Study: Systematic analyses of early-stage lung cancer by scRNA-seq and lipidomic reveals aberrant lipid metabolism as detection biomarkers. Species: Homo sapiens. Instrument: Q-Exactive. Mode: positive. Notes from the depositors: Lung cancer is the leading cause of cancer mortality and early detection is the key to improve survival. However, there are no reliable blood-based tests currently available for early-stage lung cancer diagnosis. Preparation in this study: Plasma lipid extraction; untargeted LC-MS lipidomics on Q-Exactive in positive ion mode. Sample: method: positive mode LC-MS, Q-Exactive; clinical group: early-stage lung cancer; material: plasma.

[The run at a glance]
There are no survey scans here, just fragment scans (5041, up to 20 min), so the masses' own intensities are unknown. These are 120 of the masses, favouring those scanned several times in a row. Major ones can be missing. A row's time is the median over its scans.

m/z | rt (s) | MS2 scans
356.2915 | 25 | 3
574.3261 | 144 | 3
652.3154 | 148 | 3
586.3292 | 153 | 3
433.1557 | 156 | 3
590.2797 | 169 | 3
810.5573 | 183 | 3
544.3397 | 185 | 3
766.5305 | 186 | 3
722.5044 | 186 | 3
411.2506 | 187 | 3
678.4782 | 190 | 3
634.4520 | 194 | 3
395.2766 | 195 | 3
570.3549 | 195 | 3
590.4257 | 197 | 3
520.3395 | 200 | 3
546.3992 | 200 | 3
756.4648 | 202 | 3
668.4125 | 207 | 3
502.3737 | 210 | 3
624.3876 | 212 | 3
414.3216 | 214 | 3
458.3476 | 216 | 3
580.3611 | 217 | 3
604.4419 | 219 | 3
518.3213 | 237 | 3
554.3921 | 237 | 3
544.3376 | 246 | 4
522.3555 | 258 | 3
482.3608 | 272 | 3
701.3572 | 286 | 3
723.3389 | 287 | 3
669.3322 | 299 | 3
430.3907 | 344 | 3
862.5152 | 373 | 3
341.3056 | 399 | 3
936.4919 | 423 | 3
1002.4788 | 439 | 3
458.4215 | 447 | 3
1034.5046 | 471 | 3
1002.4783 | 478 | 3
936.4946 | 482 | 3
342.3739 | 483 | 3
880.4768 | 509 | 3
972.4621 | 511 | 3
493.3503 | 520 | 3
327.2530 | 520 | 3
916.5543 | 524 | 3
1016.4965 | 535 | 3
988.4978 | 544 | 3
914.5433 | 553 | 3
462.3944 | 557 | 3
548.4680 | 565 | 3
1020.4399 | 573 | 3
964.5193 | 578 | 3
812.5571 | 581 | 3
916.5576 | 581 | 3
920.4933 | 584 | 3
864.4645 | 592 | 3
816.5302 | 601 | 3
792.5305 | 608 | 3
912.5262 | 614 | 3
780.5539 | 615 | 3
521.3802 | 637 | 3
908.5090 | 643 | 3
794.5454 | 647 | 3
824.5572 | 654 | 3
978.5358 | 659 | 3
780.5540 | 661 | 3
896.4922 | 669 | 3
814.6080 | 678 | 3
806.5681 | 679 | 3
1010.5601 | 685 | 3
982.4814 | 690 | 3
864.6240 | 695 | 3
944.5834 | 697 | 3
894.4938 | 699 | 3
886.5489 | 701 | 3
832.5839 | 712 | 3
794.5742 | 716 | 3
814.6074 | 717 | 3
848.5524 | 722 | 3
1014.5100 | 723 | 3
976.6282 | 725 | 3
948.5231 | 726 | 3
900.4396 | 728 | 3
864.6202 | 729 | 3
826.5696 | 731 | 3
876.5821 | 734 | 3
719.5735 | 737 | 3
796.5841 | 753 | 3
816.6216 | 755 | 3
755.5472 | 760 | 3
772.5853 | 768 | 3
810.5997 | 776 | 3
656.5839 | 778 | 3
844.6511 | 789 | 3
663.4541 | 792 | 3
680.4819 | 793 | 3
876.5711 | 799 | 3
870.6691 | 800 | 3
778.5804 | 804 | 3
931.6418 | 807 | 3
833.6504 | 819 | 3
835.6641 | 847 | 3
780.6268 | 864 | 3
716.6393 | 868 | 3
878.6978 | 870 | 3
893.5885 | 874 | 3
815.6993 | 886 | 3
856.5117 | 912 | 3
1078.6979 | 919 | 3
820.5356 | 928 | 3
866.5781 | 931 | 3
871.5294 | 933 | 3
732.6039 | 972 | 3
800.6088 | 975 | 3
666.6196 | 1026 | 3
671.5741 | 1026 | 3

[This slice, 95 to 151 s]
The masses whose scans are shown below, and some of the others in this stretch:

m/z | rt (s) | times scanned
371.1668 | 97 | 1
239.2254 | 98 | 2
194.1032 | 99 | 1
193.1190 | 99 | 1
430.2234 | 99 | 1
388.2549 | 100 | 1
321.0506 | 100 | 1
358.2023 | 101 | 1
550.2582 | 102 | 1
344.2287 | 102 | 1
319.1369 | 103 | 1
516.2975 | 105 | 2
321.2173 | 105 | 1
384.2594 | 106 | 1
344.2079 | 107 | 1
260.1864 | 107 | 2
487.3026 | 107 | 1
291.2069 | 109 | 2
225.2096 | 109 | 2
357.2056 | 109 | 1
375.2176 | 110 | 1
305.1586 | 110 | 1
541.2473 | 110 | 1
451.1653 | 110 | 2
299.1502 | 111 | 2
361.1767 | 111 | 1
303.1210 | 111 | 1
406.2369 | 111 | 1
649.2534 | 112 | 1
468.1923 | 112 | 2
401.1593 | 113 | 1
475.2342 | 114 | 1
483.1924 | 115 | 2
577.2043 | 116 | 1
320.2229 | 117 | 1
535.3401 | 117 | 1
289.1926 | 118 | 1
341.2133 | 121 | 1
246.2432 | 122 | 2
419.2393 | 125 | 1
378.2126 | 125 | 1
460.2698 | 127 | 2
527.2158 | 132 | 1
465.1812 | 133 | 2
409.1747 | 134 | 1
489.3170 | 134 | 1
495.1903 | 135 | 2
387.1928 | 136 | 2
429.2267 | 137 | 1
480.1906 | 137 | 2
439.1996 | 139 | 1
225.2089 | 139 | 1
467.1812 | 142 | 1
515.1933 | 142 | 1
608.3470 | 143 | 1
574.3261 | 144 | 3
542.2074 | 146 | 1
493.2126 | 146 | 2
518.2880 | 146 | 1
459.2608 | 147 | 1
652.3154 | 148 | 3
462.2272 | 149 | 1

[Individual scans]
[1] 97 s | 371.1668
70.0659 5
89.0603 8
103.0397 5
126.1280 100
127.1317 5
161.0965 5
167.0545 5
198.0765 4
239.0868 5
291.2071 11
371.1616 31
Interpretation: Small ions: 126.1280 C8H16N+, 103.0397 C4H7O3+, 89.0603 C4H9O2+. Formula: undetermined. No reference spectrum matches.

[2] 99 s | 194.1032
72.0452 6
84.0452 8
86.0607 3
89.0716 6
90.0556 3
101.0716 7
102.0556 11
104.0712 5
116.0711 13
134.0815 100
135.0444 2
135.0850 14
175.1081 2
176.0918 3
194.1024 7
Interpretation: Likely formula C7H15NO5 ([M+H]+, ion C7H16NO5+). Confidence 0.76.
Possible structures for C7H15NO5 [M+H]+ (probability): 4-hydroxy-2-(hydroxymethyl)-7-methoxy-1,4-oxazepan-6-ol, COC1OC(CO)CN(O)CC1O 0.10; other 0.90
Annotated peaks: 72.0452 C3H6NO+; 84.0452 C4H6NO+; 102.0556 C4H8NO2+; 104.0712 C4H10NO2+; 116.0711 C5H10NO2+; 134.0815 C5H12NO3+; 194.1024 precursor

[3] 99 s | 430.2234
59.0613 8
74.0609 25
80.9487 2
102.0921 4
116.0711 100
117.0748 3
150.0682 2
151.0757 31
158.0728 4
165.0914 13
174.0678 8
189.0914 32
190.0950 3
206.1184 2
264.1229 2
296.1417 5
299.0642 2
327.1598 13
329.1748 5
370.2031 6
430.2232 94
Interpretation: [M]+ of C24H32NO6; best candidate, uncertain: COc1ccc(CC2c3cc(OC)c(OC)cc3CC[N+]2(C)CCC(=O)[O-])cc1OC. Confidence 0.51.
Possible structures for C24H31NO6 [M]+ (probability): COc1ccc(CC2c3cc(OC)c(OC)cc3CC[N+]2(C)CCC(=O)[O-])cc1OC 0.51; other 0.49
Annotated peaks: 74.0609 C3H8NO+; 116.0711 C5H10NO2+; 151.0757 C9H11O2+; 165.0914 C10H13O2+; 189.0914 C12H13O2+; 327.1598 C20H23O4+; 329.1748 C20H25O4+; 370.2031 C22H28NO4+; 430.2232 precursor

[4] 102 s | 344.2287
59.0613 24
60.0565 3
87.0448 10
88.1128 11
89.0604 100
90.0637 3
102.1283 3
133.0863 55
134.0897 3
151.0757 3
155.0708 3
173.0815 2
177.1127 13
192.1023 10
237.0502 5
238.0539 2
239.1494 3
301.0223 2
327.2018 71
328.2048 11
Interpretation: C14H30O8, seen as [M+NH4]+; assigned to heptaethylene glycol, OCCOCCOCCOCCOCCOCCOCCO. Confidence 0.93. Likely class: Organooxygen compounds.
Possible structures for C14H30O8 [M+NH4]+ (probability): heptaethylene glycol, OCCOCCOCCOCCOCCOCCOCCO 0.93; other 0.07
Annotated peaks: 87.0448 C4H7O2+; 89.0604 C4H9O2+ (piece *CCOCCO); 133.0863 C6H13O3+ (piece *CCOCCOCCO); 177.1127 C8H17O4+ (piece *CCOCCOCCOCCO); 327.2018 C14H31O8+

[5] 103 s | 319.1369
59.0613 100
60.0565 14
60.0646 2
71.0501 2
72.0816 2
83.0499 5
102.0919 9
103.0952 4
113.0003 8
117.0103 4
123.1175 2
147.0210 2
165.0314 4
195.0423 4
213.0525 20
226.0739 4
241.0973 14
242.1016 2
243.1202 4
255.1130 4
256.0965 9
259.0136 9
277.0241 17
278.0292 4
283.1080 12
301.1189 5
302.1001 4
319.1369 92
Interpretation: Reads as metal adduct ion. Confidence 0.55.

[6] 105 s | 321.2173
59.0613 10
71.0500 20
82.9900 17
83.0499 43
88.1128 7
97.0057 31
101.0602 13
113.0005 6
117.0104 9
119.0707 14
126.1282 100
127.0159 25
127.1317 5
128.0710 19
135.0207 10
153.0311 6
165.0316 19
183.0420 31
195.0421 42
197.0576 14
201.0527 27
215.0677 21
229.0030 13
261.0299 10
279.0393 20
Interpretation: Small ions: 126.1282 C8H16N+, 119.0707 C5H11O3+, 88.1128 C5H14N+, 71.0500 C4H7O+, 59.0613 C2H7N2+. Formula: undetermined. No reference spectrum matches.

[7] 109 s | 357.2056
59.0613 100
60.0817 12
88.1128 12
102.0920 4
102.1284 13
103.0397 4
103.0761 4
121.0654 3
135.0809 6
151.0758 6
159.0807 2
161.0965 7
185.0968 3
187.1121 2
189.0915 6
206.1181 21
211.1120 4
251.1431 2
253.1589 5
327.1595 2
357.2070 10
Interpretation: The ion is C22H29O4+. Another ion of the same compound would help confirm this. Much of the strong signal is not assigned to this ion.

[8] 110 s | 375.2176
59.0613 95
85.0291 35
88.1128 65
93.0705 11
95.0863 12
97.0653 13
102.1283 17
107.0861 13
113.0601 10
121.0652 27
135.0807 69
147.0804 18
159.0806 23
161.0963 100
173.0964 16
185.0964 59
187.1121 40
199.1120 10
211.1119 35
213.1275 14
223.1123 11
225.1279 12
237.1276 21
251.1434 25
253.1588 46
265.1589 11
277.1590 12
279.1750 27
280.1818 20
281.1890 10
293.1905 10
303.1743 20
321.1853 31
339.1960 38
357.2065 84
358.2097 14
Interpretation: [M+H]+ of C22H30O5; best candidate, uncertain: methylprednisolone, CC1CC2C(C(O)CC3(C)C2CCC3(O)C(=O)CO)C2(C)C=CC(=O)C=C12. Confidence 0.58. Likely class: Steroids and steroid derivatives.
Possible structures for C22H30O5 [M+H]+ (probability): methylprednisolone, CC1CC2C(C(O)CC3(C)C2CCC3(O)C(=O)CO)C2(C)C=CC(=O)C=C12 0.58; C=C1CC2(C)C(=CC1=O)CCC1C2C(O)CC2(C)C1CCC2(O)C(=O)CO 0.09; CC1=CC(=O)C=C2CCC3C(C(O)CC4(C)C3CCC4(O)C(=O)CO)C12C 0.05; other 0.28
Annotated peaks: 85.0291 C4H5O2+; 93.0705 C7H9+; 95.0863 C7H11+; 97.0653 C6H9O+; 107.0861 C8H11+; 113.0601 C6H9O2+; 121.0652 C8H9O+; 135.0807 C9H11O+; 147.0804 C10H11O+; 159.0806 C11H11O+; 161.0963 C11H13O+; 173.0964 C12H13O+; 185.0964 C13H13O+; 187.1121 C13H15O+; 199.1120 C14H15O+; 211.1119 C15H15O+; 213.1275 C15H17O+; 225.1279 C16H17O+; 253.1588 C18H21O+; 265.1589 C19H21O+; 277.1590 C20H21O+; 279.1750 C20H23O+; 280.1818 C20H24O+•; 293.1905 C21H25O+; 303.1743 C22H23O+; 321.1853 C22H25O2+; 339.1960 C22H27O3+; 357.2065 C22H29O4+

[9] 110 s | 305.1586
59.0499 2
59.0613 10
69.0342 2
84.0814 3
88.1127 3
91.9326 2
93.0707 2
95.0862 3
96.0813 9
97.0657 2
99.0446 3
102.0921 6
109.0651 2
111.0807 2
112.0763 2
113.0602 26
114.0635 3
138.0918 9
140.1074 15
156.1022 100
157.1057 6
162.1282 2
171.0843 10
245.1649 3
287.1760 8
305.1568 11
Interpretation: Best ion formula, uncertain: C14H25O7+. This spectrum alone may not be enough to confirm it. Much of the strong signal is not assigned to this ion.

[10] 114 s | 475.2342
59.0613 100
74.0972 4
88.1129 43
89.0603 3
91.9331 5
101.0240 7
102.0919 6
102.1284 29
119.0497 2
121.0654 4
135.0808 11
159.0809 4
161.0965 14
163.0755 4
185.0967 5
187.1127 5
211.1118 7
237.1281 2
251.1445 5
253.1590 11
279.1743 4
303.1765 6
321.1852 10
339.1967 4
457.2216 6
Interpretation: The ion is C26H35O8+. Much of the strong signal is not assigned to this ion.

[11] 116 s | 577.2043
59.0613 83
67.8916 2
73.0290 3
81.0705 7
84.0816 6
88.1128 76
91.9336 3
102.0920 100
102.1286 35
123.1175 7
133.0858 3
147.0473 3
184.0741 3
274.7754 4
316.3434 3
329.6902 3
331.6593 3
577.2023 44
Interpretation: Small ions: 123.1175 C9H15+, 102.1286 C6H16N+, 88.1128 C5H14N+, 84.0816 C5H10N+, 81.0705 C6H9+, 59.0613 C2H7N2+. Formula: undetermined. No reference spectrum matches.

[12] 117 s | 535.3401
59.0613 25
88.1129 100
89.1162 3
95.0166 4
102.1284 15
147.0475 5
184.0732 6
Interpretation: Small ions: 102.1284 C6H16N+, 88.1129 C5H14N+, 59.0613 C2H7N2+. Formula candidates: C26H51N2O7S+, score 0.12. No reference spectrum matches.

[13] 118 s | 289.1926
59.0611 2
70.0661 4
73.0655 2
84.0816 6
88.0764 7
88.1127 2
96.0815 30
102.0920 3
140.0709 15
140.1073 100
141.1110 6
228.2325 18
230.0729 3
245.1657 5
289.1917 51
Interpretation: Small ions: 96.0815 C6H10N+, 88.0764 C4H10NO+, 84.0816 C5H10N+. Formula candidates: C17H25N2O2+, score 0.23. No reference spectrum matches.

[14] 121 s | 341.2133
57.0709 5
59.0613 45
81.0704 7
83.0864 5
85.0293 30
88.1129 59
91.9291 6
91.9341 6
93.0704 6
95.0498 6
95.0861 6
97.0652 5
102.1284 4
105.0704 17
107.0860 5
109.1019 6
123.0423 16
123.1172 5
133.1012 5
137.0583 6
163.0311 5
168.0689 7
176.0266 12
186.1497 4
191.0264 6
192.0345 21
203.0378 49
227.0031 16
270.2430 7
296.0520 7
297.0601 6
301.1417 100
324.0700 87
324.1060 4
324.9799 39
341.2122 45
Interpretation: Small ions: 123.1172 C9H15+, 109.1019 C8H13+, 107.0860 C8H11+, 105.0704 C8H9+, 95.0861 C7H11+, 93.0704 C7H9+, 88.1129 C5H14N+, 85.0293 C4H5O2+, 81.0704 C6H9+, 59.0613 C2H7N2+. Formula: undetermined. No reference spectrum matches.

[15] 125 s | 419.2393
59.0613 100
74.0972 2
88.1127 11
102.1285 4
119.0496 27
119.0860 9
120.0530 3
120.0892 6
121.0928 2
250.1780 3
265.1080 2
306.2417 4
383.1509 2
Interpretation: Small ions: 119.0860 C9H11+, 88.1127 C5H14N+, 59.0613 C2H7N2+. Formula candidates: C19H35N2O8+, score 0.18. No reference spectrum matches.

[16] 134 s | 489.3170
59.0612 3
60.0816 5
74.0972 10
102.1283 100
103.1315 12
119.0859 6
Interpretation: Small ions: 119.0859 C9H11+, 102.1283 C6H16N+, 74.0972 C4H12N+, 60.0816 C3H10N+. Formula candidates: C24H45N2O8+, score 0.20. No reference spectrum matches.

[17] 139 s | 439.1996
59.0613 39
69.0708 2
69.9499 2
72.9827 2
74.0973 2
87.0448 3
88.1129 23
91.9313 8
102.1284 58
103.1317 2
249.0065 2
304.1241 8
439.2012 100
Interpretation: Small ions: 102.1284 C6H16N+, 88.1129 C5H14N+, 87.0448 C4H7O2+, 59.0613 C2H7N2+. Formula: undetermined. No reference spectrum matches.

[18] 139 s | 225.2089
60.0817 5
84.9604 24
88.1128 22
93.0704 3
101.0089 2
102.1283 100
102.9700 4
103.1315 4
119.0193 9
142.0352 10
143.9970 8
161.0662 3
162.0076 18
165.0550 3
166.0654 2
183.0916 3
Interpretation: Small ions: 102.1283 C6H16N+, 88.1128 C5H14N+, 60.0817 C3H10N+. Formula: undetermined. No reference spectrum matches.

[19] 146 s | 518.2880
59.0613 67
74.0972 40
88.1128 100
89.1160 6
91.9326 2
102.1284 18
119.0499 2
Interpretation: Small ions: 102.1284 C6H16N+, 88.1128 C5H14N+, 74.0972 C4H12N+, 59.0613 C2H7N2+. Formula: undetermined. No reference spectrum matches.

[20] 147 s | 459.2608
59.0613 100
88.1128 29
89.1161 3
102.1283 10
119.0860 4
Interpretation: Small ions: 102.1283 C6H16N+, 88.1128 C5H14N+, 59.0613 C2H7N2+. Formula candidates: C24H35N4O5+, score 0.09. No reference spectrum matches.

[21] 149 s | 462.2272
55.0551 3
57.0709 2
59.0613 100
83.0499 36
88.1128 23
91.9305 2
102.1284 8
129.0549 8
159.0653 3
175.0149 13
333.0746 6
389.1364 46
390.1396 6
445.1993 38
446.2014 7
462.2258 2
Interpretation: Small ions: 102.1284 C6H16N+, 88.1128 C5H14N+, 59.0613 C2H7N2+. Formula: undetermined. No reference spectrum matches.

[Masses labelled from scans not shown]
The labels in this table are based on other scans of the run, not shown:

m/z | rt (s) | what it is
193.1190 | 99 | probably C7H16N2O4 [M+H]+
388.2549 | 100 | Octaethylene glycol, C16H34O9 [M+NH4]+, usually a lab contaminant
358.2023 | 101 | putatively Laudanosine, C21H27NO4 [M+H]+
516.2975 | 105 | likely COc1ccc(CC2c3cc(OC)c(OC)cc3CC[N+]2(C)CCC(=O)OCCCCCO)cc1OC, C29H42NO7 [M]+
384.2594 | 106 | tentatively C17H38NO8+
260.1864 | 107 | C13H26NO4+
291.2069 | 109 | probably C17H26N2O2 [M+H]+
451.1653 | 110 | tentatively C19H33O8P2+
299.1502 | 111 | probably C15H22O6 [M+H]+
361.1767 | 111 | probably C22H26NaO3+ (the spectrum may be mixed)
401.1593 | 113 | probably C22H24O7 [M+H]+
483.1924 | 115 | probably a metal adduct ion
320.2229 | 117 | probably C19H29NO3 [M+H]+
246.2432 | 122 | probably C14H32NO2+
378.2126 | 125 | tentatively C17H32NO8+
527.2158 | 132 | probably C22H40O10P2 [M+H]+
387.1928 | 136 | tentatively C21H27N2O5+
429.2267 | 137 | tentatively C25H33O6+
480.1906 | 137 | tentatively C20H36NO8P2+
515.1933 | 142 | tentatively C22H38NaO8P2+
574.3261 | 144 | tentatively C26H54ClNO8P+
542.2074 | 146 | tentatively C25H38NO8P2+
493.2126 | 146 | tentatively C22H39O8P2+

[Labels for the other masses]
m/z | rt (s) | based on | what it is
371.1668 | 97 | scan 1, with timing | probably [M+2Na-H]+ of the molecule that gives 344.2287 (heptaethylene glycol), usually a lab contaminant
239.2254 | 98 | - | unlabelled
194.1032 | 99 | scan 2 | probably C7H15NO5 [M+H]+
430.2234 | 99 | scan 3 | tentatively COc1ccc(CC2c3cc(OC)c(OC)cc3CC[N+]2(C)CCC(=O)[O-])cc1OC, C24H32NO6 [M]+
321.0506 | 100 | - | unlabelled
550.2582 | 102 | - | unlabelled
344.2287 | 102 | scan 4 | heptaethylene glycol, C14H30O8 [M+NH4]+, usually a lab contaminant
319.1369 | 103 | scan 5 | probably a metal adduct ion
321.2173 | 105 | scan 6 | unlabelled
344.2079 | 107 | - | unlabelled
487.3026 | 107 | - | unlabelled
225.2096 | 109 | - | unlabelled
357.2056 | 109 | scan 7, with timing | probably [M+H-H2O]+ of the molecule that gives 375.2176 (tentatively methylprednisolone)
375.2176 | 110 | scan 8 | tentatively methylprednisolone, C22H30O5 [M+H]+
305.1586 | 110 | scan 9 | tentatively C14H25O7+ (the spectrum may be mixed)
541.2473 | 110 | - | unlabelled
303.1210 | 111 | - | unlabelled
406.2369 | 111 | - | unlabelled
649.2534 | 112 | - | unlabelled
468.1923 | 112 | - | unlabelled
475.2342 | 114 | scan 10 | probably C26H35O8+ (the spectrum may be mixed)
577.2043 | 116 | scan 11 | unlabelled
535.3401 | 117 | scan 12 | unlabelled
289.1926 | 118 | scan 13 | unlabelled
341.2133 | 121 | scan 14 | unlabelled
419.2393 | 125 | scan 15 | unlabelled
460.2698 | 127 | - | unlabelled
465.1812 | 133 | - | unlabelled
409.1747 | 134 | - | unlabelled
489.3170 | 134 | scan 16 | unlabelled
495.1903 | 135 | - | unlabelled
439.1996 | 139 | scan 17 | unlabelled
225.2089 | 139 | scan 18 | unlabelled
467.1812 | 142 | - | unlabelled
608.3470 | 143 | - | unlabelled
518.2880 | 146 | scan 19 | unlabelled
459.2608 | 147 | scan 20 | unlabelled
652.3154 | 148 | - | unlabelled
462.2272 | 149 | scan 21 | unlabelled

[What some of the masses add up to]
- At 102 s, 2 masses probably come from one molecule, heptaethylene glycol (C14H30O8), usually a lab contaminant: 344.2287 [M+NH4]+ and 371.1668 [M+2Na-H]+.
- At 110 s, 2 masses probably come from one molecule, tentatively methylprednisolone (C22H30O5): 375.2176 [M+H]+ and 357.2056 [M+H-H2O]+.